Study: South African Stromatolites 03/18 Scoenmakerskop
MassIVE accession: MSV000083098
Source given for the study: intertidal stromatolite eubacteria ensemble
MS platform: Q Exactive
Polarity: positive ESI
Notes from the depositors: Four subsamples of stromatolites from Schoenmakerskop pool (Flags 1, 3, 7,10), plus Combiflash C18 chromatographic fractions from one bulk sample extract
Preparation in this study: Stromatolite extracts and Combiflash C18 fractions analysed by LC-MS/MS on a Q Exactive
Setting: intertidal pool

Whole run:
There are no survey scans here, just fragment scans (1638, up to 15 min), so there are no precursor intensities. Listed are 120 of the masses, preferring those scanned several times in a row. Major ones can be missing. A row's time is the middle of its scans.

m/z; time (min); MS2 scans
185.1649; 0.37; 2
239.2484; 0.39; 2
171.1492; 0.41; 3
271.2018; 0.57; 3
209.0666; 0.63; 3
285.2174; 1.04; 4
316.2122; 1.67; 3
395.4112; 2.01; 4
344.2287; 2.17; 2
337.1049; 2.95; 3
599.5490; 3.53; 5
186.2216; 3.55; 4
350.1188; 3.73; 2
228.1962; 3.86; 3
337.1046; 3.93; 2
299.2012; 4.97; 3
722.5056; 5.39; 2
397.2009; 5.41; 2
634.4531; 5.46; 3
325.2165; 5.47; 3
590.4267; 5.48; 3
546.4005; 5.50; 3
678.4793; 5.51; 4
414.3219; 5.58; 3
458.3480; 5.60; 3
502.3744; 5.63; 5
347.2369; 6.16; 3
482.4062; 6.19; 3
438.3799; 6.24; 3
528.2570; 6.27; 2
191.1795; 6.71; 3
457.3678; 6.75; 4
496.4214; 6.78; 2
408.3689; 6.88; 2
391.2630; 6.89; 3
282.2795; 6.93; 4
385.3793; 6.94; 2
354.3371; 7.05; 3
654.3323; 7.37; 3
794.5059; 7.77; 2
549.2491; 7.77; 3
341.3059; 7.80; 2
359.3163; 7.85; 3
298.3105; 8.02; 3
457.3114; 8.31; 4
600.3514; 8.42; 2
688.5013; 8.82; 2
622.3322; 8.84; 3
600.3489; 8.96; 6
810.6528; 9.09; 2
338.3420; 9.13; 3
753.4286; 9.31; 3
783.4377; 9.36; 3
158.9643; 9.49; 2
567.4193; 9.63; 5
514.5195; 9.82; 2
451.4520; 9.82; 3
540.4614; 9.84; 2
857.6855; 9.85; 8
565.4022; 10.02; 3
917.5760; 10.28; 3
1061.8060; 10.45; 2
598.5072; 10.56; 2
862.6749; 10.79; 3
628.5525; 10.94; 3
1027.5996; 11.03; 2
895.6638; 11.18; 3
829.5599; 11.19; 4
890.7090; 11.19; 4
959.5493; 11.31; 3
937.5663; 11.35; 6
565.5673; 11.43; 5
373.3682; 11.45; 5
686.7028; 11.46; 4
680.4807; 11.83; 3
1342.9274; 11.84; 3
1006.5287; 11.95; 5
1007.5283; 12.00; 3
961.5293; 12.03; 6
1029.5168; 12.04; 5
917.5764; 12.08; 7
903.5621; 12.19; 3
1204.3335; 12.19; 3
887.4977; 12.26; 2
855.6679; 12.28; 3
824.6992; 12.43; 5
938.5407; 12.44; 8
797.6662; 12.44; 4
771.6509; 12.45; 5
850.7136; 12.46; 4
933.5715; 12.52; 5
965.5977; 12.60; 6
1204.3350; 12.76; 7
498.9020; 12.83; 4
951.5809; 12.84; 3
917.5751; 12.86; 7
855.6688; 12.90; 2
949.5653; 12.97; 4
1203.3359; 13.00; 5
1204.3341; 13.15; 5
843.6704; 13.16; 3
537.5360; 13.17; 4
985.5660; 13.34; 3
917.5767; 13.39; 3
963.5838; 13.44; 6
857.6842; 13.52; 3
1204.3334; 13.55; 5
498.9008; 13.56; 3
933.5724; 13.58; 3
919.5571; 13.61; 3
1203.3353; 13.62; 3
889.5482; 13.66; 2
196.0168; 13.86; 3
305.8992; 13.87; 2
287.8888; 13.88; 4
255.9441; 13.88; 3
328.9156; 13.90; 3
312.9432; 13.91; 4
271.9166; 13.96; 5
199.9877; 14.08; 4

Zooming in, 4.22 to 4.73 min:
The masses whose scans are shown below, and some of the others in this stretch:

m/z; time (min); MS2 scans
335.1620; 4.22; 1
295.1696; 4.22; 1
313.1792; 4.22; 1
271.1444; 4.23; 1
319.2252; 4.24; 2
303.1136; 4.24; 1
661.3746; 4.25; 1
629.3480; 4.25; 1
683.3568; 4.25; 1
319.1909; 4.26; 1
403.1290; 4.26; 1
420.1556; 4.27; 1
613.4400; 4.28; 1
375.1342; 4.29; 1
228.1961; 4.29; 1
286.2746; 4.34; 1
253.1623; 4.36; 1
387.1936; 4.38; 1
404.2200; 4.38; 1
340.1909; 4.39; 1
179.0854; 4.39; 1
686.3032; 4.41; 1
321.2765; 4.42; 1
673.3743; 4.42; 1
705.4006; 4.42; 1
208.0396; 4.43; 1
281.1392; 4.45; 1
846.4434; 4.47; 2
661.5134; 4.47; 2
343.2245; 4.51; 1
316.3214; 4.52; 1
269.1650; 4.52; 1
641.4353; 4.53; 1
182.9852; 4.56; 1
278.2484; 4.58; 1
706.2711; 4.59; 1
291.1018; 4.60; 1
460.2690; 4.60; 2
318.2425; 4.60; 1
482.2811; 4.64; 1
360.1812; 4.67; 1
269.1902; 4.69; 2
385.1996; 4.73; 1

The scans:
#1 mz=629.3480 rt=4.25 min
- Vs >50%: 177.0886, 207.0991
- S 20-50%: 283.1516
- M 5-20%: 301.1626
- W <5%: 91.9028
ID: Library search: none. Formula: undetermined.

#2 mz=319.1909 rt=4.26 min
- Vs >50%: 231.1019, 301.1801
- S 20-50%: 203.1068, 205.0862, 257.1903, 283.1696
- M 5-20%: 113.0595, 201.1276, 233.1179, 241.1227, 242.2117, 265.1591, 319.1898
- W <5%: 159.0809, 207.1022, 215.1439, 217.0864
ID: Ion formula C19H27O4+; adduct and structure open.
Peaks: 113.0595: C6H9O2+; 159.0809: C11H11O+; 201.1276: C14H17O+; 203.1068: C13H15O2+; 205.0862: C12H13O3+; 207.1022: C12H15O3+; 215.1439: C15H19O+; 217.0864: C13H13O3+; 231.1019: C14H15O3+; 233.1179: C14H17O3+; 241.1227: C16H17O2+; 257.1903: C18H25O+; 265.1591: C19H21O+; 283.1696: C19H23O2+; 301.1801: C19H25O3+; 319.1898: precursor

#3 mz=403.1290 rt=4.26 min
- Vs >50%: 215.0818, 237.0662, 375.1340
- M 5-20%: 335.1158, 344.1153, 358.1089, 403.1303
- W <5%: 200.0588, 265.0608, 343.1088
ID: Tentative composition C23H19N2O5+.
Peaks: 215.0818: C12H11N2O2+; 237.0662: C14H9N2O2+; 265.0608: C15H9N2O3+; 343.1088: C21H15N2O3+; 344.1153: C21H16N2O3+•; 358.1089: C22H16NO4+; 375.1340: C22H19N2O4+; 403.1303: precursor

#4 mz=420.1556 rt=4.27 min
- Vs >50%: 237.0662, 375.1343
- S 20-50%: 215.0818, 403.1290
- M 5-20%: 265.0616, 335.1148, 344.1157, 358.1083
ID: Tentative composition C23H22N3O5+.
Peaks: 215.0818: C12H11N2O2+; 237.0662: C14H9N2O2+; 265.0616: C15H9N2O3+; 344.1157: C21H16N2O3+•; 358.1083: C22H16NO4+; 375.1343: C22H19N2O4+; 403.1290: C23H19N2O5+

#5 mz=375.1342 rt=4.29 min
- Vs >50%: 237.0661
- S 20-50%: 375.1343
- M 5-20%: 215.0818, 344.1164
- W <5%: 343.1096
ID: C22H19N2O4+; most likely C22H18N2O4 as [M+H]+. No structure assigned.
Peaks: 215.0818: C12H11N2O2+; 237.0661: C14H9N2O2+; 344.1164: C21H16N2O3+•; 375.1343: precursor

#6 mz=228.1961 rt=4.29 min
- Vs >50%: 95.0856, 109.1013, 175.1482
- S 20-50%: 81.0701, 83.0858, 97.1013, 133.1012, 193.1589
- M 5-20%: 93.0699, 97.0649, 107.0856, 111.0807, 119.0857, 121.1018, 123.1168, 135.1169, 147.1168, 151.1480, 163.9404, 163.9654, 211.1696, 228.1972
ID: Ion formula C13H26NO2+; adduct and structure open. Class: Fatty Acyls.
Peaks: 81.0701: C6H9+; 83.0858: C6H11+; 93.0699: C7H9+; 95.0856: C7H11+; 97.0649: C6H9O+; 97.1013: C7H13+; 107.0856: C8H11+; 109.1013: C8H13+; 111.0807: C7H11O+; 119.0857: C9H11+; 121.1018: C9H13+; 123.1168: C9H15+; 133.1012: C10H13+; 135.1169: C10H15+; 147.1168: C11H15+; 151.1480: C11H19+; 175.1482: C13H19+; 193.1589: C13H21O+; 211.1696: C13H23O2+; 228.1972: precursor

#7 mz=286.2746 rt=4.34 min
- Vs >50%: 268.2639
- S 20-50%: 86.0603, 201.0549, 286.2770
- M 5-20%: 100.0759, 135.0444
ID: C17H36NO2+; most likely C17H35NO2 as [M+H]+. No structure assigned.
Peaks: 86.0603: C4H8NO+; 100.0759: C5H10NO+; 268.2639: C17H34NO+; 286.2770: precursor

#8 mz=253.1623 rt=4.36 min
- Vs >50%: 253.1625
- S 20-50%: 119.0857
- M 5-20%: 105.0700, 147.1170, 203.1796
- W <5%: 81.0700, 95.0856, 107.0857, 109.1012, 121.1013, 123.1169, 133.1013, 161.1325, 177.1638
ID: Tentative composition C15H25OS+.
Peaks: 81.0700: C6H9+; 95.0856: C7H11+; 105.0700: C8H9+; 107.0857: C8H11+; 109.1012: C8H13+; 119.0857: C9H11+; 121.1013: C9H13+; 123.1169: C9H15+; 133.1013: C10H13+; 147.1170: C11H15+; 161.1325: C12H17+; 177.1638: C13H21+; 203.1796: C15H23+; 253.1625: precursor

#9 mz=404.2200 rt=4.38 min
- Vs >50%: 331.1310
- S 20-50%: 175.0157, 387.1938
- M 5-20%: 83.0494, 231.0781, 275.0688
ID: Reads as metal adduct ion.

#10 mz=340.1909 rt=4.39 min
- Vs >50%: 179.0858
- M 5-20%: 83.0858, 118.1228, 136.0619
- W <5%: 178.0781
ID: Ion formula C21H26NO3+; adduct and structure open. Class: Fluorenes.
Peaks: 83.0858: C6H11+; 118.1228: C6H16NO+; 179.0858: C14H11+

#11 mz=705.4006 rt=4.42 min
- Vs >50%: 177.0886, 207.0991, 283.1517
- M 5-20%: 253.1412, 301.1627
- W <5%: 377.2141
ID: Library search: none. Tentative formulas, best first: C40H58NaO9+ 0.10.

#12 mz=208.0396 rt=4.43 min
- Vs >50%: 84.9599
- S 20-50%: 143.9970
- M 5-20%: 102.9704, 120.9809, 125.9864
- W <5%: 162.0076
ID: Probably not a sample metabolite as such: calcium adduct ion, CaC7H10N3O2+.

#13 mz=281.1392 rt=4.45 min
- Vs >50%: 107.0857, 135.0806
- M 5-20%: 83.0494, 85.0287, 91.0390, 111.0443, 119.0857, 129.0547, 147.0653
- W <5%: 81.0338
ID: Ion formula C15H21O5+; adduct and structure open.
Structure candidates for C15H22O6 [M+H-H2O]+, most likely first: Cc1ccc(C2OC(CO)C(O)C(C(O)CO)O2)cc1C: 0.09; Cc1ccc(C2OCC(O)C(C(O)C(O)CO)O2)c(C)c1: 0.05; not listed: 0.86
Peaks: 81.0338: C5H5O+; 83.0494: C5H7O+; 85.0287: C4H5O2+; 91.0390: C3H7O3+; 107.0857: C8H11+; 111.0443: C6H7O2+; 119.0857: C9H11+; 129.0547: C6H9O3+; 135.0806: C9H11O+; 147.0653: C6H11O4+

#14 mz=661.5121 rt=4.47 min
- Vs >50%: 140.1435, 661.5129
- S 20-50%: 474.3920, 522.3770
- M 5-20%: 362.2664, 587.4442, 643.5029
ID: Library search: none. Tentative formulas, best first: C37H70N2NaO6+ 0.09. Neutral losses: H2O to 643.5029. By mass alone: 140.1435 C9H18N+.

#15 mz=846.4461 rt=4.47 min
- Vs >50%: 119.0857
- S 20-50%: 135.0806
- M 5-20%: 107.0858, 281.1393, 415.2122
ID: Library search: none. Formula: undetermined. By mass alone: 135.0806 C9H11O+, 119.0857 C9H11+, 107.0858 C8H11+.

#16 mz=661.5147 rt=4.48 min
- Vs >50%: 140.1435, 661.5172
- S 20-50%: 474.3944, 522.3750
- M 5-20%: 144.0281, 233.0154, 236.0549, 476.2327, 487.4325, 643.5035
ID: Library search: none. Formula: undetermined. Neutral losses: H2O to 643.5035. By mass alone: 140.1435 C9H18N+.

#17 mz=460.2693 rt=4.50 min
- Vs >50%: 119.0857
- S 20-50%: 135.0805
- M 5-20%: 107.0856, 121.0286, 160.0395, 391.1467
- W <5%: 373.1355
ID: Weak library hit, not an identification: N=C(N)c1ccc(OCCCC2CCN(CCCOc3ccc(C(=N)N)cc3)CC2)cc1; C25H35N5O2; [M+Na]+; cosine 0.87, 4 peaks. Tentative formulas, best first: C26H38NO6+ 0.71. If C26H38NO6+: peaks explained: 160.0395 C9H6NO2+, 135.0805 C9H11O+, 121.0286 C7H5O2+, 119.0857 C9H11+, 107.0856 C8H11+.

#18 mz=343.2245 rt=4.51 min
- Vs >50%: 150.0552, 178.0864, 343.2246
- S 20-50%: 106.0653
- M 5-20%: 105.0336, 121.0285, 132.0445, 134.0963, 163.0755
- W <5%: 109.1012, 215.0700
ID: Tentative composition C20H32NaO3+. A better scan would help confirm this. Much of the strong signal is not assigned to this ion.

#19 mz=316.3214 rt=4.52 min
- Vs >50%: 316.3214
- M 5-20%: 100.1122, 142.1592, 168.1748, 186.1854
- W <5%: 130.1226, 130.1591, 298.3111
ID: C19H42NO2+; most likely C19H41NO2 as [M+H]+. No structure assigned.
Structure candidates for C19H41NO2 [M+H]+, most likely first: 1-(dibutylamino)-3-octoxypropan-2-ol, CCCCCCCCOCC(O)CN(CCCC)CCCC: 0.41; not listed: 0.59
Peaks: 100.1122: C6H14N+; 130.1226: C7H16NO+; 130.1591: C8H20N+; 142.1592: C9H20N+; 168.1748: C11H22N+; 186.1854: C11H24NO+; 298.3111: C19H40NO+; 316.3214: precursor

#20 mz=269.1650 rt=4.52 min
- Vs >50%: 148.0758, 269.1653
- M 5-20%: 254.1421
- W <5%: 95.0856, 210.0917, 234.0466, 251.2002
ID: Level 2: Michler`s ketone | C17H20N2O | [M+H]+ | CN(C)c1ccc(C(=O)c2ccc(N(C)C)cc2)cc1.
Peaks: 148.0758: C9H10NO+ from *C(=O)c1ccc(N(C)C)cc1; 210.0917: C14H12NO+; 254.1421: C16H18N2O+•; 269.1653: precursor

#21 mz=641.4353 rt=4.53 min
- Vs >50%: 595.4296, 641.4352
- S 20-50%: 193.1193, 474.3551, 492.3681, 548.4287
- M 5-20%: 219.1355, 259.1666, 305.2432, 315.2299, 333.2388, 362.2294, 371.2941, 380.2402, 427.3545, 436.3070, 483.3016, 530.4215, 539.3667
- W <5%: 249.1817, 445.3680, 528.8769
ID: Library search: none. Formula: undetermined. Neutral losses: CH2O2 to 595.4296.

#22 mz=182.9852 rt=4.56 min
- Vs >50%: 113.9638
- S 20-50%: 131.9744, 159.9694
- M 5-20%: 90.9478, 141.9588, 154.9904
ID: Reads as inorganic or metal-containing ion.

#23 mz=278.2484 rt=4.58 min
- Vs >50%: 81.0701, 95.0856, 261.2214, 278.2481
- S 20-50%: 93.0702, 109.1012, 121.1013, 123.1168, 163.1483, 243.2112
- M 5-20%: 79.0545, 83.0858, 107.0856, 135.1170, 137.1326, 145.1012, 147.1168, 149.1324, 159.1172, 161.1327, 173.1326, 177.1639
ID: Ion formula C18H32NO+; adduct and structure open.
Peaks: 79.0545: C6H7+; 81.0701: C6H9+; 83.0858: C6H11+; 93.0702: C7H9+; 95.0856: C7H11+; 107.0856: C8H11+; 109.1012: C8H13+; 121.1013: C9H13+; 123.1168: C9H15+; 135.1170: C10H15+; 137.1326: C10H17+; 145.1012: C11H13+; 147.1168: C11H15+; 149.1324: C11H17+; 161.1327: C12H17+; 163.1483: C12H19+; 177.1639: C13H21+; 243.2112: C18H27+; 261.2214: C18H29O+; 278.2481: precursor

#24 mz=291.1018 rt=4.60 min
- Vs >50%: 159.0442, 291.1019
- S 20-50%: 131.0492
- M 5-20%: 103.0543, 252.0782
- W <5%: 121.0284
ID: Ion formula C19H15O3+; adduct and structure open.
Peaks: 103.0543: C8H7+; 121.0284: C7H5O2+; 131.0492: C9H7O+; 159.0442: C10H7O2+; 291.1019: precursor

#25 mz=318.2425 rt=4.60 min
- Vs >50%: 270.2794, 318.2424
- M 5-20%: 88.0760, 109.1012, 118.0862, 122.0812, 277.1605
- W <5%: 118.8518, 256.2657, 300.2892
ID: Tentative composition C20H32NO2+. A better scan would help confirm this.

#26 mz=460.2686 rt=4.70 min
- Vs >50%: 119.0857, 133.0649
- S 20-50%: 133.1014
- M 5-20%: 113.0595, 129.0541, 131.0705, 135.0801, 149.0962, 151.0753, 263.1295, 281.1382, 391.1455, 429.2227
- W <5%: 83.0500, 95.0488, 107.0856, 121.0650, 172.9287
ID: Tentative composition C26H38NO6+.
Peaks: 83.0500: C5H7O+; 95.0488: C6H7O+; 107.0856: C8H11+; 113.0595: C6H9O2+; 119.0857: C9H11+; 121.0650: C8H9O+; 129.0541: C6H9O3+; 131.0705: C6H11O3+; 133.0649: C9H9O+; 133.1014: C10H13+; 135.0801: C9H11O+; 149.0962: C10H13O+; 151.0753: C9H11O2+; 281.1382: C15H21O5+

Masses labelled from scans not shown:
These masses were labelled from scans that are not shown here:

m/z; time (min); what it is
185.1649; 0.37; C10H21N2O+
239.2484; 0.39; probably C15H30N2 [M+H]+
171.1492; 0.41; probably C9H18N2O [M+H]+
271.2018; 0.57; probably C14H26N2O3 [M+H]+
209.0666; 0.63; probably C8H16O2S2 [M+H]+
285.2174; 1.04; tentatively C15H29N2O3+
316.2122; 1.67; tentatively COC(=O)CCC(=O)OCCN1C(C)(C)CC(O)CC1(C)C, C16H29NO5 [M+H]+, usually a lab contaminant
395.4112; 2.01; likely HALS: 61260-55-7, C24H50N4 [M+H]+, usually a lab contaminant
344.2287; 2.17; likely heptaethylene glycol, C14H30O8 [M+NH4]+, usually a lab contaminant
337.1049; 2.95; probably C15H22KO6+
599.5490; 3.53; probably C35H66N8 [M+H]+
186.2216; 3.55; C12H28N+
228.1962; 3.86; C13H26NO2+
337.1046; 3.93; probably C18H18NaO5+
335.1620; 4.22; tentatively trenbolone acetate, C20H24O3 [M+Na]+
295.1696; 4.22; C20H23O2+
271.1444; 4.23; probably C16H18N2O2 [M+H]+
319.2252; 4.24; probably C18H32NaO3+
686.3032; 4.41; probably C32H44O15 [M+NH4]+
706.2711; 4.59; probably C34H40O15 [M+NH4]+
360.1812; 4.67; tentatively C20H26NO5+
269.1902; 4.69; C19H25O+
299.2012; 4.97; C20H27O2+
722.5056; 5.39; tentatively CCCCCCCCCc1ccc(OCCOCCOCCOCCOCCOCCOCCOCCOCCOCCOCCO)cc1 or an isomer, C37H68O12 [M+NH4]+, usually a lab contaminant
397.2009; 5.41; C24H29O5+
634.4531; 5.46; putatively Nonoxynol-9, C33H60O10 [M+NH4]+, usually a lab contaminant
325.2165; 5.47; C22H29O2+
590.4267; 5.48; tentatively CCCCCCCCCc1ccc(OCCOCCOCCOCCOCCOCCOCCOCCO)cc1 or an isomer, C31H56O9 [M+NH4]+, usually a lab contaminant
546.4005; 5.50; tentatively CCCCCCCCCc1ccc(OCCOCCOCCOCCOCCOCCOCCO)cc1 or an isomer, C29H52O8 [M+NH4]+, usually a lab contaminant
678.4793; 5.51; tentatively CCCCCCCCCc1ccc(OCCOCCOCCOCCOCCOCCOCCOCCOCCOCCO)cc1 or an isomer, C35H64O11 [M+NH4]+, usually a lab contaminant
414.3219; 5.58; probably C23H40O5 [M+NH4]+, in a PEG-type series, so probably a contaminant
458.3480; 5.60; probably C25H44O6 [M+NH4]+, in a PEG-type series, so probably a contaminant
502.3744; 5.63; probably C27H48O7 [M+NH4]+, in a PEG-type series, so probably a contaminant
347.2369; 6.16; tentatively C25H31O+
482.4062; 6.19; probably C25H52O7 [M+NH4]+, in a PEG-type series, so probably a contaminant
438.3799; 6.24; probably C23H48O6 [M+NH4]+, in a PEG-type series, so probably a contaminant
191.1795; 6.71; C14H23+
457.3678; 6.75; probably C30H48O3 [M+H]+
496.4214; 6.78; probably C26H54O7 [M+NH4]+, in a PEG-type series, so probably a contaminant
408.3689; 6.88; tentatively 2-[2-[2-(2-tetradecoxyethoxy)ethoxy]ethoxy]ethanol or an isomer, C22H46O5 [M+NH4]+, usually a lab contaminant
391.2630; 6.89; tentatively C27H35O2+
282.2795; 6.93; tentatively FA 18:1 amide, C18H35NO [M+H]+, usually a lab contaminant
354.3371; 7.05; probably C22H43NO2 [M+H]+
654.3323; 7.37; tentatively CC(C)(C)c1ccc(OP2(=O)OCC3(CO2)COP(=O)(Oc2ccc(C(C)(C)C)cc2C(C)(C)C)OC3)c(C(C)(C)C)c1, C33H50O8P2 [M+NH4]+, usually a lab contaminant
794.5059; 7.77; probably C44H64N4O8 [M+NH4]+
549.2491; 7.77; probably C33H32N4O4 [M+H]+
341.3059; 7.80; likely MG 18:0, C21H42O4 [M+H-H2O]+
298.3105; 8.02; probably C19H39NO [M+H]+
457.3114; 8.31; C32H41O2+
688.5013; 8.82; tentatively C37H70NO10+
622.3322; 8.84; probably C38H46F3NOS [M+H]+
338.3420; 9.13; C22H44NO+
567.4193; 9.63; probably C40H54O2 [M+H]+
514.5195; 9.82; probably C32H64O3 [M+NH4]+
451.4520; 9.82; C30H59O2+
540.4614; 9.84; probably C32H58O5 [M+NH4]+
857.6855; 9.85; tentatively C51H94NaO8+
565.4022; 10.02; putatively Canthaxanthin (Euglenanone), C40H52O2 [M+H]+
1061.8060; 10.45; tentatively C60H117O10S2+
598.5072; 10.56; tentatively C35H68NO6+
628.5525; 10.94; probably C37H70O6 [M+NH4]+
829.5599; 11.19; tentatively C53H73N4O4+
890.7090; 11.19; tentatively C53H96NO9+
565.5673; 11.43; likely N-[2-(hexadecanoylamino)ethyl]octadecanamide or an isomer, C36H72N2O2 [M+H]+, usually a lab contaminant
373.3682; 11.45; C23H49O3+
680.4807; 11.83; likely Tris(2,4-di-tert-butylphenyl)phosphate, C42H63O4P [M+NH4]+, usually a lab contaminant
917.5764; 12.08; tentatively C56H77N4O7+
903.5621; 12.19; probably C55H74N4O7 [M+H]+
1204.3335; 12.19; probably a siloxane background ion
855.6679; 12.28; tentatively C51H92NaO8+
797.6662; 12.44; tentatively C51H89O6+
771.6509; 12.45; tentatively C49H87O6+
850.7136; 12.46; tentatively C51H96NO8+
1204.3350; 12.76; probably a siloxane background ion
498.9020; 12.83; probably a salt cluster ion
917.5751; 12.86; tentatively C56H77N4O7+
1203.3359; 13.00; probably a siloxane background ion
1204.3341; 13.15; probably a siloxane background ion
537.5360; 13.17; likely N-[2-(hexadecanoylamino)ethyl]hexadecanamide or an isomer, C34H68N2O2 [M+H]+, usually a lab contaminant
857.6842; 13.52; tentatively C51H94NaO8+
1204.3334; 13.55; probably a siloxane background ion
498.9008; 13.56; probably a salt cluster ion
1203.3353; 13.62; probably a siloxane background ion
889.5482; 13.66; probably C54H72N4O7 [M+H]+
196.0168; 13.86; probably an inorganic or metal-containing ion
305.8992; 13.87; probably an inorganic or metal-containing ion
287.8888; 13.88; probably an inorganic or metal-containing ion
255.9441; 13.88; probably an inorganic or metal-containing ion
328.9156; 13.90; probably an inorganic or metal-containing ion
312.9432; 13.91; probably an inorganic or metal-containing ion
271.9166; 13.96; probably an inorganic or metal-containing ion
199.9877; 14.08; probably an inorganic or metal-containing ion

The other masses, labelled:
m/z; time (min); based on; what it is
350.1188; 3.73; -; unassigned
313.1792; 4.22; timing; probably [M+H]+ of the molecule that gives 335.1620 (tentatively trenbolone acetate)
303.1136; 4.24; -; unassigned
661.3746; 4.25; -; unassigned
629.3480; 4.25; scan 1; unassigned
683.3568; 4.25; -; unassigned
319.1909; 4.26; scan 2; C19H27O4+
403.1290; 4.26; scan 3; tentatively C23H19N2O5+
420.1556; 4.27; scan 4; tentatively C23H22N3O5+
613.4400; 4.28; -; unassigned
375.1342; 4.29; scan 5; probably C22H18N2O4 [M+H]+
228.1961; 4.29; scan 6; C13H26NO2+
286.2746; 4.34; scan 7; probably C17H35NO2 [M+H]+
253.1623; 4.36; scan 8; tentatively C15H25OS+
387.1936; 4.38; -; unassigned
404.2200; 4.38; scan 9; probably a metal adduct ion
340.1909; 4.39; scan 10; C21H26NO3+
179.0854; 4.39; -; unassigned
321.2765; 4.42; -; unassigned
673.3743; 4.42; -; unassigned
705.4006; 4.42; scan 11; unassigned
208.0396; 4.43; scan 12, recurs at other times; probably a calcium adduct ion (perhaps background, or a peak's tail)
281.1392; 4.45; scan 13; C15H21O5+
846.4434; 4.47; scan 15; unassigned
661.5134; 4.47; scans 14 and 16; unassigned
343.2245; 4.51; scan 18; tentatively C20H32NaO3+ (the spectrum may be mixed)
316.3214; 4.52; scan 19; probably C19H41NO2 [M+H]+
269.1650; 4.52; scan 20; putatively Michler`s ketone, C17H20N2O [M+H]+, usually a lab contaminant
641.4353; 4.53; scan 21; unassigned
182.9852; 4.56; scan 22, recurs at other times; probably an inorganic or metal-containing ion (perhaps background, or a peak's tail)
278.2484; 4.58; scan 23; C18H32NO+
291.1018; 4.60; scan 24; C19H15O3+
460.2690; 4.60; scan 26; tentatively C26H38NO6+
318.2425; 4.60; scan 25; tentatively C20H32NO2+
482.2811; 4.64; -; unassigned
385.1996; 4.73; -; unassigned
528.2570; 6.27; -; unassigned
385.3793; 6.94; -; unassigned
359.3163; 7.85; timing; probably [M+H]+ of the molecule that gives 341.3059 (likely MG 18:0)
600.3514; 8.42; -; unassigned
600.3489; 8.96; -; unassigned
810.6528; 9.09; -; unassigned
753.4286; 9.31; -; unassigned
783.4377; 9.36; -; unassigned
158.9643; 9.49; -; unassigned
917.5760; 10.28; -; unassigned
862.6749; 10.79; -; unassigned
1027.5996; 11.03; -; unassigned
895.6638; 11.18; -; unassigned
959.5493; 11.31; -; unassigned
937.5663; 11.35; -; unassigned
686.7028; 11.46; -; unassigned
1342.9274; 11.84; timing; probably [2M+NH4]+ of the molecule that gives 680.4807 (likely Tris(2,4-di-tert-butylphenyl)phosphate), usually a lab contaminant
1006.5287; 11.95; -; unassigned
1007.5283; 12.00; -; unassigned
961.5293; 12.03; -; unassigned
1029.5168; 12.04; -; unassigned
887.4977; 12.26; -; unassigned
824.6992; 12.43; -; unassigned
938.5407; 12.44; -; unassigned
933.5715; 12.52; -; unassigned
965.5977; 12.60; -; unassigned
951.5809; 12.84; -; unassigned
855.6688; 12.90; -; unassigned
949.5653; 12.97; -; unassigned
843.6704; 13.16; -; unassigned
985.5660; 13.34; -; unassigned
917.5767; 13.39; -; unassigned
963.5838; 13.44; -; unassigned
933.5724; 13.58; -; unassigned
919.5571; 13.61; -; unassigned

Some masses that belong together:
- At 4.22 min, 2 masses probably come from one molecule, tentatively trenbolone acetate (C20H24O3): 335.1620 [M+Na]+ and 313.1792 [M+H]+.
- At 7.80 min, 2 masses probably come from one molecule, likely MG 18:0 (C21H42O4): 341.3059 [M+H-H2O]+ and 359.3163 [M+H]+.
- At 11.83 min, 2 masses probably come from one molecule, likely Tris(2,4-di-tert-butylphenyl)phosphate (C42H63O4P), usually a lab contaminant: 680.4807 [M+NH4]+ and 1342.9274 [2M+NH4]+.